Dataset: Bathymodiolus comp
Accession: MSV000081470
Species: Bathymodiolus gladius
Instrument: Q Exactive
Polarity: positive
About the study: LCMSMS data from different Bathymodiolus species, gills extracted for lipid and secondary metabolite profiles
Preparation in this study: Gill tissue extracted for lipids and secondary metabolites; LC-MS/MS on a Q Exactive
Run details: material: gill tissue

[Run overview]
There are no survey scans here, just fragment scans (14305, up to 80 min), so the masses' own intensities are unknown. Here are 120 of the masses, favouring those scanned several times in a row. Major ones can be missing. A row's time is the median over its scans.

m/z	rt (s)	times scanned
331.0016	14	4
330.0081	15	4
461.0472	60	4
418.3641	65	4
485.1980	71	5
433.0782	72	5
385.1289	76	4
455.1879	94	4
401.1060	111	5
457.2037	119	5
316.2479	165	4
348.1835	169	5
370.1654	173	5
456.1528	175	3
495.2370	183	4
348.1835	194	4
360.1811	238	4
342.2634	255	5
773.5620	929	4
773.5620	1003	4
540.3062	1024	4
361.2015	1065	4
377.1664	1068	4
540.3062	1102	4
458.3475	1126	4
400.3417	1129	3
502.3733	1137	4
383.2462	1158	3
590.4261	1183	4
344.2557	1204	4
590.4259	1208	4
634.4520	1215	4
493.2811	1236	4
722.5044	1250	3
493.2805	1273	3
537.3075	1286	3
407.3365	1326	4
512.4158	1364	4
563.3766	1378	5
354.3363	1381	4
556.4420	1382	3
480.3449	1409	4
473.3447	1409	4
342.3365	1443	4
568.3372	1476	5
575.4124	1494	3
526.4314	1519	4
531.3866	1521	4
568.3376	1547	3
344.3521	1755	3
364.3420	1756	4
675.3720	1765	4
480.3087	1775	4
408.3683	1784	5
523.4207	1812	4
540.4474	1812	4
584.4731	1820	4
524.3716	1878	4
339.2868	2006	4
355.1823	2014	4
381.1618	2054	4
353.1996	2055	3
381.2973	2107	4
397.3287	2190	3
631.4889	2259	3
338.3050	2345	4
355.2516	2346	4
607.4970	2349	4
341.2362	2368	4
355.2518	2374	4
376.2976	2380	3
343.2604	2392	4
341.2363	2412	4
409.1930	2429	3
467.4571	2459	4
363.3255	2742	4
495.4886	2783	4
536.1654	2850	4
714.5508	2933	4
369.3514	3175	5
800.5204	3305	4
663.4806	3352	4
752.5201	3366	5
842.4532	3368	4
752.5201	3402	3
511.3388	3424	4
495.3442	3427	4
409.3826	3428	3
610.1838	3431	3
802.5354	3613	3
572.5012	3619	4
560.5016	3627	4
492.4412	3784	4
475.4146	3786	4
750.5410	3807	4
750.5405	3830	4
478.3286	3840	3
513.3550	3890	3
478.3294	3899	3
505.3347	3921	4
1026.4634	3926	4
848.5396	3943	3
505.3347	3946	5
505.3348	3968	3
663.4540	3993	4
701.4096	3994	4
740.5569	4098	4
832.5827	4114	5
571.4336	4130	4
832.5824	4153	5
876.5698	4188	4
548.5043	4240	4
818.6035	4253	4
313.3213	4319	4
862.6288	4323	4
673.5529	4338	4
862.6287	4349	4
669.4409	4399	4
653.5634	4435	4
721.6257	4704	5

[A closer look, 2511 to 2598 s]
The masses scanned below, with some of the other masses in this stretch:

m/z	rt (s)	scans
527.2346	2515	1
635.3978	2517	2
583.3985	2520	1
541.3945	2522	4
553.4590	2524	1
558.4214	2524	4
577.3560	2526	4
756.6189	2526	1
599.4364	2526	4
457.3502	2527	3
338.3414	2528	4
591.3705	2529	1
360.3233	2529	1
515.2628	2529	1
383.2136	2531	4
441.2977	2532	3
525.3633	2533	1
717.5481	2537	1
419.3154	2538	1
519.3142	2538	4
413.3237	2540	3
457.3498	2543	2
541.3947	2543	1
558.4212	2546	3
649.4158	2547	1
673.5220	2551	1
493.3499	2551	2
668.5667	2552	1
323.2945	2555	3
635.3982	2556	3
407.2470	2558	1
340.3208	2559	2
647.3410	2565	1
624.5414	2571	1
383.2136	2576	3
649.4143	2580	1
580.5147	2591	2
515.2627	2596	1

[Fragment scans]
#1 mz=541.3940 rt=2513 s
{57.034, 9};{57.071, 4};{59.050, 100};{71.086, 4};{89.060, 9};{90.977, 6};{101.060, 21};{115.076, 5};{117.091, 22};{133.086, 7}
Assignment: Tentatively PPG (9), CC(O)COC(C)COC(C)COC(C)COC(C)COC(C)COC(C)COC(C)COC(C)CO (C27H56O10, [M+H]+). Likely class: Organooxygen compounds.
Peak formulas, by exact mass:
  m/z 57.034 C3H5O+
  m/z 57.071 C4H9+
  m/z 59.050 C3H7O+
  m/z 89.060 C4H9O2+
  m/z 101.060 C5H9O2+
  m/z 115.076 C6H11O2+
  m/z 117.091 C6H13O2+
  m/z 133.086 C6H13O3+
Possible structures for C27H56O10 [M+H]+ (probability):
  PPG (9), CC(O)COC(C)COC(C)COC(C)COC(C)COC(C)COC(C)COC(C)COC(C)CO: 63%
  not listed: 37%

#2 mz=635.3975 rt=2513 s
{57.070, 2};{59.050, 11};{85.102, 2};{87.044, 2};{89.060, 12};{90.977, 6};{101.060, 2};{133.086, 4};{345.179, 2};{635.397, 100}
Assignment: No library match. No formula scored well. Low-mass fragments fit 101.060 C5H9O2+, 89.060 C4H9O2+, 87.044 C4H7O2+, 85.102 C6H13+, 57.070 C4H9+. Possible markers: 89.060 (polyethylene glycol unit).

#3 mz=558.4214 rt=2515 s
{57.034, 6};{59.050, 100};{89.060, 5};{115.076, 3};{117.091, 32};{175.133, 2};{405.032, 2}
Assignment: Tentatively PPG (9), CC(O)COC(C)COC(C)COC(C)COC(C)COC(C)COC(C)COC(C)COC(C)CO (C27H56O10, [M+NH4]+). Likely class: Organooxygen compounds.
Peak formulas, by exact mass:
  m/z 57.034 C3H5O+
  m/z 59.050 C3H7O+
  m/z 89.060 C4H9O2+
  m/z 117.091 C6H13O2+
Possible structures for C27H56O10 [M+NH4]+ (probability):
  PPG (9), CC(O)COC(C)COC(C)COC(C)COC(C)COC(C)COC(C)COC(C)COC(C)CO: 58%
  not listed: 42%

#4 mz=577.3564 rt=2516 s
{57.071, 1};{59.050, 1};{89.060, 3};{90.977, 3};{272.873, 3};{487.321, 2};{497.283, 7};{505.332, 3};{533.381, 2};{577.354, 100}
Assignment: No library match. No formula scored well. Low-mass fragments fit 89.060 C4H9O2+, 59.050 C3H7O+, 57.071 C4H9+. Possible markers: 89.060 (polyethylene glycol unit).

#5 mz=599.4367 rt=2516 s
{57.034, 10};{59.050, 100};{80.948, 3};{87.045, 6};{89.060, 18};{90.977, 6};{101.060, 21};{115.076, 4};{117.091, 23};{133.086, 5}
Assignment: [M+H]+ of C30H62O11; a weak lead is CC(O)COC(C)COC(C)COC(C)COC(C)COCC(C)OCC(C)OCC(C)OCC(C)OCC(C)O or something close to it. Likely class: Organooxygen compounds.
Peak formulas, by exact mass:
  m/z 57.034 C3H5O+
  m/z 59.050 C3H7O+
  m/z 87.045 C4H7O2+
  m/z 89.060 C4H9O2+
  m/z 101.060 C5H9O2+
  m/z 117.091 C6H13O2+
  m/z 133.086 C6H13O3+

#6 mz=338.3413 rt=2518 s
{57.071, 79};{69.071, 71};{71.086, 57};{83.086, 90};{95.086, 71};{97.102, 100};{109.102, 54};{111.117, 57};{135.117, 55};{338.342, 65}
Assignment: A weak lead: FA 22:1 amide, C22H43NO, [M+H]+.
Peak formulas, by exact mass:
  m/z 57.071 C4H9+
  m/z 69.071 C5H9+
  m/z 71.086 C5H11+
  m/z 83.086 C6H11+
  m/z 95.086 C7H11+
  m/z 97.102 C7H13+
  m/z 109.102 C8H13+
  m/z 111.117 C8H15+
  m/z 135.117 C10H15+
  m/z 338.342 precursor

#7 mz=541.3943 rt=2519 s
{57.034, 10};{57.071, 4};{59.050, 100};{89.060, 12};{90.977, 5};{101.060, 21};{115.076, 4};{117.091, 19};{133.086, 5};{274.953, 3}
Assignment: Tentatively PPG (9), CC(O)COC(C)COC(C)COC(C)COC(C)COC(C)COC(C)COC(C)COC(C)CO (C27H56O10, [M+H]+). Likely class: Organooxygen compounds.
Peak formulas, by exact mass:
  m/z 57.034 C3H5O+
  m/z 59.050 C3H7O+
  m/z 89.060 C4H9O2+
  m/z 101.060 C5H9O2+
  m/z 117.091 C6H13O2+
  m/z 133.086 C6H13O3+
Possible structures for C27H56O10 [M+H]+ (probability):
  PPG (9), CC(O)COC(C)COC(C)COC(C)COC(C)COC(C)COC(C)COC(C)COC(C)CO: 63%
  not listed: 37%

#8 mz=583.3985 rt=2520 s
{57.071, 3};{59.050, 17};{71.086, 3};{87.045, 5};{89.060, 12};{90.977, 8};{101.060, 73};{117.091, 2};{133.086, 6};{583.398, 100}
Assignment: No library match. Ranked ion formulas (unconfirmed): C36H55O6+ 0.52. Top candidate: [M+H]+ of C36H54O6. Assuming C36H55O6+: assigned product ions: 101.060 C5H9O2+, 87.045 C4H7O2+, 71.086 C5H11+, 59.050 C3H7O+.

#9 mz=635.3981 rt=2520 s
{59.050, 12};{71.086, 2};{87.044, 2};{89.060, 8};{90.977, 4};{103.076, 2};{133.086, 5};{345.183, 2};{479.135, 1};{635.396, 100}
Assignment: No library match. No formula scored well. Low-mass fragments fit 103.076 C5H11O2+, 89.060 C4H9O2+, 87.044 C4H7O2+, 71.086 C5H11+. Possible markers: 89.060 (polyethylene glycol unit).

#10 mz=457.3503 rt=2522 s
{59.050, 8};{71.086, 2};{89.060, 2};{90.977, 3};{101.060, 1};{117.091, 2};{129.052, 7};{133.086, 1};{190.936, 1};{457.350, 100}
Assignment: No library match. No formula scored well. Low-mass fragments fit 133.086 C6H13O3+, 117.091 C6H13O2+, 101.060 C5H9O2+, 89.060 C4H9O2+, 71.086 C5H11+. Possible markers: 89.060 (polyethylene glycol unit).

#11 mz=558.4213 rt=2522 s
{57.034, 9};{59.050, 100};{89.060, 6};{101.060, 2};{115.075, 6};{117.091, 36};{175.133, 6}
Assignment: Tentatively PPG (9), CC(O)COC(C)COC(C)COC(C)COC(C)COC(C)COC(C)COC(C)COC(C)CO (C27H56O10, [M+NH4]+). Likely class: Organooxygen compounds.
Peak formulas, by exact mass:
  m/z 57.034 C3H5O+
  m/z 59.050 C3H7O+
  m/z 89.060 C4H9O2+
  m/z 115.075 C6H11O2+
  m/z 117.091 C6H13O2+
  m/z 175.133 C9H19O3+
Possible structures for C27H56O10 [M+NH4]+ (probability):
  PPG (9), CC(O)COC(C)COC(C)COC(C)COC(C)COC(C)COC(C)COC(C)COC(C)CO: 58%
  not listed: 42%

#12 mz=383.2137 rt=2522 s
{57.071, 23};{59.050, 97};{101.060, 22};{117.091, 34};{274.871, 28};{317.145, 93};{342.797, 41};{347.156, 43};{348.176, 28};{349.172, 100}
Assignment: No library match. No formula scored well. Low-mass fragments fit 117.091 C6H13O2+, 101.060 C5H9O2+.

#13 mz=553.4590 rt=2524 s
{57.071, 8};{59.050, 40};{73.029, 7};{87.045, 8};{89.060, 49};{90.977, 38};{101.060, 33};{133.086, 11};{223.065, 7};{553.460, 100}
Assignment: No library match. No formula scored well. Low-mass fragments fit 133.086 C6H13O3+, 101.060 C5H9O2+, 89.060 C4H9O2+, 87.045 C4H7O2+, 73.029 C3H5O2+. Possible markers: 133.086 (polyethylene glycol unit), 89.060 (polyethylene glycol unit).

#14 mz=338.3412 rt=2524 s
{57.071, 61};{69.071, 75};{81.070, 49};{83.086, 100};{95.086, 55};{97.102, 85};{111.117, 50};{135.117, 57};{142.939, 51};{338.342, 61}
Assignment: A weak lead: FA 22:1 amide, C22H43NO, [M+H]+.
Peak formulas, by exact mass:
  m/z 57.071 C4H9+
  m/z 69.071 C5H9+
  m/z 81.070 C6H9+
  m/z 83.086 C6H11+
  m/z 95.086 C7H11+
  m/z 97.102 C7H13+
  m/z 111.117 C8H15+
  m/z 135.117 C10H15+
  m/z 338.342 precursor

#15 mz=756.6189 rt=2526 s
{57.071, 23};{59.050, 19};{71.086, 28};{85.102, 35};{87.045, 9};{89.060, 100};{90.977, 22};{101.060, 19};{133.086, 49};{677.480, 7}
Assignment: Ion C40H86NO11+, likely [M+NH4]+ of C40H82O11; structure open. Likely class: Organooxygen compounds.
Peak formulas, by exact mass:
  m/z 57.071 C4H9+
  m/z 59.050 C3H7O+
  m/z 71.086 C5H11+
  m/z 85.102 C6H13+
  m/z 87.045 C4H7O2+
  m/z 101.060 C5H9O2+
Possible structures for C40H82O11 [M+NH4]+ (probability):
  CCCCCCCCCCCCCCCCCCCCOCCOCCOCCOCCOCCOCCOCCOCCOCCOCCO (in silico): 15%
  CC(C)CCCC(C)CCCC(C)CCCC(C)CCOCCOCCOCCOCCOCCOCCOCCOCCOCCOCCO: 12%
  CCCCCCCCCCCCCCCCCCOCCOCCOCCOCCOCCOCCOCCOCCOCCOCCOCC: 5%
  CCCCCCCCCCOCCOCCOCCOCCOCCOCCOCCOCCOCCOCCOCCCCCCCCCC: 3%
  not listed: 65%

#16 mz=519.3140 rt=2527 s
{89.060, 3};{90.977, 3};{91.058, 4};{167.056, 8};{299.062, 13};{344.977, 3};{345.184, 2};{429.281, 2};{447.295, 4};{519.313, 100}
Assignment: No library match. No formula scored well. Low-mass fragments fit 89.060 C4H9O2+. Possible markers: 89.060 (polyethylene glycol unit).

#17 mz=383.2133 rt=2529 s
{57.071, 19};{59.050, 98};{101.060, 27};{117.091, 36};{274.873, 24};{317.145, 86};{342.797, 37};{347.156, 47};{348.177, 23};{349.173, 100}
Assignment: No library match. No formula scored well. Mass differences fit H2O + NH3 to 348.177. Low-mass fragments fit 117.091 C6H13O2+, 101.060 C5H9O2+.

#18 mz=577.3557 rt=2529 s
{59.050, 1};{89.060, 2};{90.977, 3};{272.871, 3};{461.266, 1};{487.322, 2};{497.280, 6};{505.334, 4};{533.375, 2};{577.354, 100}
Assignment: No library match. No formula scored well. Low-mass fragments fit 89.060 C4H9O2+, 59.050 C3H7O+. Possible markers: 89.060 (polyethylene glycol unit).

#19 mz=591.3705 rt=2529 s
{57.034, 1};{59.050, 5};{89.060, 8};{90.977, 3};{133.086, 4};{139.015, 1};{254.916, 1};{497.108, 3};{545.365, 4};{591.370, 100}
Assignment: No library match. No formula scored well. Low-mass fragments fit 89.060 C4H9O2+, 59.050 C3H7O+. Possible markers: 89.060 (polyethylene glycol unit).

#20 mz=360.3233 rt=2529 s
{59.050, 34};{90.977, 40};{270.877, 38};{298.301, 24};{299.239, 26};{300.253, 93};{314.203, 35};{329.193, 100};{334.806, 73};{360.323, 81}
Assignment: Ion formula C22H43NNaO+; adduct and structure open. This ion alone may not settle the call.

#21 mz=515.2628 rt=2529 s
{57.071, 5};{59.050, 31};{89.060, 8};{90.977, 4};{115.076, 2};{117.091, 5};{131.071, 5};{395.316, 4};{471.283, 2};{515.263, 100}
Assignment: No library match. No formula scored well. Low-mass fragments fit 131.071 C6H11O3+, 117.091 C6H13O2+, 115.076 C6H11O2+, 89.060 C4H9O2+. Possible markers: 89.060 (polyethylene glycol unit).

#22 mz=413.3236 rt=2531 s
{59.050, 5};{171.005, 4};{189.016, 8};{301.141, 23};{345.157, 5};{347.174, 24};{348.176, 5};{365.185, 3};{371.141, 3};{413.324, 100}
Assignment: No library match. No formula scored well.

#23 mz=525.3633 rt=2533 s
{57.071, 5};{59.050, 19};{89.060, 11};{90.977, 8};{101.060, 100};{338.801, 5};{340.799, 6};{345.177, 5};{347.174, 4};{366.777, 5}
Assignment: Ion C26H53O10+, likely [M+H]+ of C26H52O10; structure open.
Peak formulas, by exact mass:
  m/z 57.071 C4H9+
  m/z 59.050 C3H7O+
  m/z 89.060 C4H9O2+
  m/z 101.060 C5H9O2+
  m/z 345.177 C13H29O10+
Possible structures for C26H52O10 [M+H]+ (probability):
  CC(=O)OCC(C)OCC(C)OCC(C)OCC(C)OCC(C)OCC(C)OCC(C)OCC(C)O (in silico): 7%
  CC(=O)OC(C)COC(C)COC(C)COC(C)COC(C)COC(C)COC(C)COC(C)CO (in silico): 5%
  CC(=O)OCCCOCCCOCCCOCCCOCCCOCCCOCCCOCCCO: 4%
  not listed: 84%

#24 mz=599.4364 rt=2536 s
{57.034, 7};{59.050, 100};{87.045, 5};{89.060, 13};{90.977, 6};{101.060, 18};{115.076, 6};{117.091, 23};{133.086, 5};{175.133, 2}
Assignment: [M+H]+ of C30H62O11; a weak lead is CC(O)COC(C)COC(C)COC(C)COC(C)COCC(C)OCC(C)OCC(C)OCC(C)OCC(C)O or something close to it. Likely class: Organooxygen compounds.
Peak formulas, by exact mass:
  m/z 57.034 C3H5O+
  m/z 59.050 C3H7O+
  m/z 87.045 C4H7O2+
  m/z 89.060 C4H9O2+
  m/z 101.060 C5H9O2+
  m/z 115.076 C6H11O2+
  m/z 117.091 C6H13O2+
  m/z 133.086 C6H13O3+

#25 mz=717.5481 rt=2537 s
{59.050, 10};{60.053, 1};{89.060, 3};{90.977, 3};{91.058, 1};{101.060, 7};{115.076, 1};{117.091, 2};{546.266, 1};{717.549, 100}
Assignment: Ion C38H78NaO10+, likely [M+Na]+ of C38H78O10; structure open. Likely class: Organooxygen compounds. This ion alone may not settle the call.
Peak formulas, by exact mass:
  m/z 59.050 C3H7O+
  m/z 101.060 C5H9O2+
  m/z 115.076 C6H11O2+
  m/z 117.091 C6H13O2+
  m/z 717.549 precursor

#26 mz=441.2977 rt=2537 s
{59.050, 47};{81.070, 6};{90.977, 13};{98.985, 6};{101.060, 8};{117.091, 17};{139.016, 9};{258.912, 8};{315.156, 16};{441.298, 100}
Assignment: [M+Na]+ of C26H42O4; a weak lead is Diisononyl phthalate, CC(C)CCCCCCOC(=O)c1ccccc1C(=O)OCCCCCCC(C)C or something close to it.
Peak formulas, by exact mass:
  m/z 59.050 C3H7O+
  m/z 81.070 C6H9+
  m/z 101.060 C5H9O2+
  m/z 117.091 C6H13O2+
  m/z 441.298 precursor

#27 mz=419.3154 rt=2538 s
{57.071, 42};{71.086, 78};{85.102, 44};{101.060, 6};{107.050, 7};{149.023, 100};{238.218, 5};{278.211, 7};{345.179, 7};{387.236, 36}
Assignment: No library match. Ranked ion formulas (unconfirmed): C26H43O4+ 0.80. Top candidate: [M+H]+ of C26H42O4. Assuming C26H43O4+: fragments: 149.023 C8H5O3+, 107.050 C7H7O+, 101.060 C5H9O2+, 85.102 C6H13+, 71.086 C5H11+, 57.071 C4H9+.

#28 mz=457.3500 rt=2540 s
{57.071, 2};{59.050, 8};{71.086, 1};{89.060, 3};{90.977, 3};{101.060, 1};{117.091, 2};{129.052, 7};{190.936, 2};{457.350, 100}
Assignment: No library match. No formula scored well. Low-mass fragments fit 117.091 C6H13O2+, 101.060 C5H9O2+, 89.060 C4H9O2+. Possible markers: 89.060 (polyethylene glycol unit).

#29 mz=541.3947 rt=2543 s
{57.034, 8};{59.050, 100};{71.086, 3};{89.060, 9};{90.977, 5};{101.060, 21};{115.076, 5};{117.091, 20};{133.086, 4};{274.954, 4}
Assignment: Tentatively PPG (9), CC(O)COC(C)COC(C)COC(C)COC(C)COC(C)COC(C)COC(C)COC(C)CO (C27H56O10, [M+H]+). Likely class: Organooxygen compounds.
Peak formulas, by exact mass:
  m/z 57.034 C3H5O+
  m/z 59.050 C3H7O+
  m/z 89.060 C4H9O2+
  m/z 101.060 C5H9O2+
  m/z 115.076 C6H11O2+
  m/z 117.091 C6H13O2+
Possible structures for C27H56O10 [M+H]+ (probability):
  PPG (9), CC(O)COC(C)COC(C)COC(C)COC(C)COC(C)COC(C)COC(C)COC(C)CO: 63%
  not listed: 37%

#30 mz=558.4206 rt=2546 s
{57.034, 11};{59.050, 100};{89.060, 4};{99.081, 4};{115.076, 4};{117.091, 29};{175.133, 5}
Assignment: Tentatively PPG (9), CC(O)COC(C)COC(C)COC(C)COC(C)COC(C)COC(C)COC(C)COC(C)CO (C27H56O10, [M+NH4]+). Likely class: Organooxygen compounds.
Peak formulas, by exact mass:
  m/z 57.034 C3H5O+
  m/z 59.050 C3H7O+
  m/z 89.060 C4H9O2+
  m/z 117.091 C6H13O2+
  m/z 175.133 C9H19O3+
Possible structures for C27H56O10 [M+NH4]+ (probability):
  PPG (9), CC(O)COC(C)COC(C)COC(C)COC(C)COC(C)COC(C)COC(C)COC(C)CO: 59%
  not listed: 41%

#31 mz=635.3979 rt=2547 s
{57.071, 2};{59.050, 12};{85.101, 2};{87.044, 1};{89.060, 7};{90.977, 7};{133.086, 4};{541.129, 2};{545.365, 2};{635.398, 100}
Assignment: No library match. No formula scored well. Low-mass fragments fit 89.060 C4H9O2+, 87.044 C4H7O2+, 85.101 C6H13+, 57.071 C4H9+. Possible markers: 89.060 (polyethylene glycol unit).

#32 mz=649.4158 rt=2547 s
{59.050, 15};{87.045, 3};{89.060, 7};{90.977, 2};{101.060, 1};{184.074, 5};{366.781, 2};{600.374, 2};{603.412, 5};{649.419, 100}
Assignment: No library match. No formula scored well. Mass differences fit CH2O2 to 603.412. Low-mass fragments fit 101.060 C5H9O2+, 89.060 C4H9O2+, 87.045 C4H7O2+. Possible markers: 89.060 (polyethylene glycol unit).

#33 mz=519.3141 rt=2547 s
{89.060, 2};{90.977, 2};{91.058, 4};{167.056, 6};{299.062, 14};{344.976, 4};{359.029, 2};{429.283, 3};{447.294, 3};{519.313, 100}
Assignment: Likely siloxane background ion.

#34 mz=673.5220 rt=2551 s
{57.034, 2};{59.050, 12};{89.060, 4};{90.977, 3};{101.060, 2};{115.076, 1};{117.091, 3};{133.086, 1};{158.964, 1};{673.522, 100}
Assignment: Tentative composition C36H74NaO9+.
Peak formulas, by exact mass:
  m/z 57.034 C3H5O+
  m/z 59.050 C3H7O+
  m/z 101.060 C5H9O2+
  m/z 115.076 C6H11O2+
  m/z 117.091 C6H13O2+
  m/z 673.522 precursor

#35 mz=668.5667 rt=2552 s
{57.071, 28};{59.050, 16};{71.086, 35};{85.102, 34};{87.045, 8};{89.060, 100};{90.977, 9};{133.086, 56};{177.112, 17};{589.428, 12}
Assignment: Ion C36H78NO9+, likely [M+NH4]+ of C36H74O9; structure open. Likely class: Organooxygen compounds.
Peak formulas, by exact mass:
  m/z 57.071 C4H9+
  m/z 59.050 C3H7O+
  m/z 71.086 C5H11+
  m/z 85.102 C6H13+
  m/z 87.045 C4H7O2+

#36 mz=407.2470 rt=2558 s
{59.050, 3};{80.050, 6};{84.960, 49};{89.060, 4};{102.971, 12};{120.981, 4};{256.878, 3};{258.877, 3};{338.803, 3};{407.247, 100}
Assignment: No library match. No formula scored well. Low-mass fragments fit 89.060 C4H9O2+, 80.050 C5H6N+.

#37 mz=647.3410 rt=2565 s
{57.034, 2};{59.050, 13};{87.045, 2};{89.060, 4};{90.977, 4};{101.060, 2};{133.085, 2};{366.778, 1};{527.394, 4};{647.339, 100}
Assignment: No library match. No formula scored well. Low-mass fragments fit 101.060 C5H9O2+, 89.060 C4H9O2+, 87.045 C4H7O2+, 57.034 C3H5O+. Possible markers: 89.060 (polyethylene glycol unit).

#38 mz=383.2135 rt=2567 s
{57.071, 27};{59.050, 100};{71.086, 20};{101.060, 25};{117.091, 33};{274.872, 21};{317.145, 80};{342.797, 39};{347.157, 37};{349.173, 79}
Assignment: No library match. No formula scored well. Low-mass fragments fit 117.091 C6H13O2+, 101.060 C5H9O2+, 71.086 C5H11+.

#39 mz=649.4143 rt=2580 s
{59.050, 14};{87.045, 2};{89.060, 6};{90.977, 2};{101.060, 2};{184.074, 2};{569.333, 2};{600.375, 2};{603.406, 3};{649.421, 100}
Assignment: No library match. No formula scored well. Low-mass fragments fit 101.060 C5H9O2+, 89.060 C4H9O2+, 87.045 C4H7O2+. Possible markers: 89.060 (polyethylene glycol unit).

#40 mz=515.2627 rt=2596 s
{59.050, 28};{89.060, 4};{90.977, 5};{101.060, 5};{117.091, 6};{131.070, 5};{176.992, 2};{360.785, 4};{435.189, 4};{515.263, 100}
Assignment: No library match. No formula scored well. Low-mass fragments fit 131.070 C6H11O3+, 117.091 C6H13O2+, 101.060 C5H9O2+, 89.060 C4H9O2+. Possible markers: 89.060 (polyethylene glycol unit).

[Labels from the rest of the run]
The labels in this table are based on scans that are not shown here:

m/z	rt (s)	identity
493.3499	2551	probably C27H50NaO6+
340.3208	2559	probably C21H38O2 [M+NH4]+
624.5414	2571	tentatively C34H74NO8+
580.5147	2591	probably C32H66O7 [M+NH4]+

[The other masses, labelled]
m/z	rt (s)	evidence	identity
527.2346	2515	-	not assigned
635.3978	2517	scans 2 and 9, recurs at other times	not assigned (perhaps background, or a peak's tail)
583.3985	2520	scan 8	not assigned
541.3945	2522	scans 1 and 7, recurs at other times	tentatively PPG (9), C27H56O10 [M+H]+, usually a lab contaminant (perhaps background, or a peak's tail)
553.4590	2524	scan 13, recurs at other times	not assigned (perhaps background, or a peak's tail)
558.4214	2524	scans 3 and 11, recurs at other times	tentatively PPG (9), C27H56O10 [M+NH4]+, usually a lab contaminant (perhaps background, or a peak's tail)
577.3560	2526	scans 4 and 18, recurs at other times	not assigned (perhaps background, or a peak's tail)
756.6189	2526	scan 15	probably C40H82O11 [M+NH4]+
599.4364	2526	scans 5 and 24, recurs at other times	tentatively CC(O)COC(C)COC(C)COC(C)COC(C)COCC(C)OCC(C)OCC(C)OCC(C)OCC(C)O or an isomer, C30H62O11 [M+H]+, usually a lab contaminant (perhaps background, or a peak's tail)
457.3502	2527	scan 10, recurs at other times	not assigned (perhaps background, or a peak's tail)
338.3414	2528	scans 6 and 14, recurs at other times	tentatively FA 22:1 amide, C22H43NO [M+H]+, usually a lab contaminant (perhaps background, or a peak's tail)
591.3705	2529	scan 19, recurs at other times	not assigned (perhaps background, or a peak's tail)
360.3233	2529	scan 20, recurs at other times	probably C22H43NNaO+ (perhaps background, or a peak's tail)
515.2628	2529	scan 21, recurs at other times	not assigned (perhaps background, or a peak's tail)
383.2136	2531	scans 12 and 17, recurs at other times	not assigned (perhaps background, or a peak's tail)
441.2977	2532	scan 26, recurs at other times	tentatively Diisononyl phthalate or an isomer, C26H42O4 [M+Na]+, usually a lab contaminant (perhaps background, or a peak's tail)
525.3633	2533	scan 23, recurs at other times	probably C26H52O10 [M+H]+ (perhaps background, or a peak's tail)
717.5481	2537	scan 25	probably C38H78O10 [M+Na]+
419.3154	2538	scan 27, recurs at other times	not assigned (perhaps background, or a peak's tail)
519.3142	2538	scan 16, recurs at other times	not assigned (perhaps background, or a peak's tail)
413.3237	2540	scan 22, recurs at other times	not assigned (perhaps background, or a peak's tail)
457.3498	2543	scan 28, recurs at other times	not assigned (perhaps background, or a peak's tail)
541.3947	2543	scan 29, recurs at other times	tentatively PPG (9), C27H56O10 [M+H]+, usually a lab contaminant (perhaps background, or a peak's tail)
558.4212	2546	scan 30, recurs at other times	tentatively PPG (9), C27H56O10 [M+NH4]+, usually a lab contaminant (perhaps background, or a peak's tail)
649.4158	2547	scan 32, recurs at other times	not assigned (perhaps background, or a peak's tail)
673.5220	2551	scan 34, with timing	probably [M+Na]+ of the molecule that gives 668.5667 (C36H74O9)
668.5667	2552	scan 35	probably C36H74O9 [M+NH4]+
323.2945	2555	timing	probably [M+H]+ of the molecule that gives 340.3208 (C21H38O2)
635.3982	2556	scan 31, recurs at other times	not assigned (perhaps background, or a peak's tail)
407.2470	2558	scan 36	not assigned
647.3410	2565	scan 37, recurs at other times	not assigned (perhaps background, or a peak's tail)
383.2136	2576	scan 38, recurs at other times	not assigned (perhaps background, or a peak's tail)
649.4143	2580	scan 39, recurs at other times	not assigned (perhaps background, or a peak's tail)
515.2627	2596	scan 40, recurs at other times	not assigned (perhaps background, or a peak's tail)

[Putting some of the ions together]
- At 2552 s, 2 masses probably come from one molecule, C36H74O9: 668.5667 [M+NH4]+ and 673.5220 [M+Na]+.
- At 2559 s, 2 masses probably come from one molecule, C21H38O2: 340.3208 [M+NH4]+ and 323.2945 [M+H]+.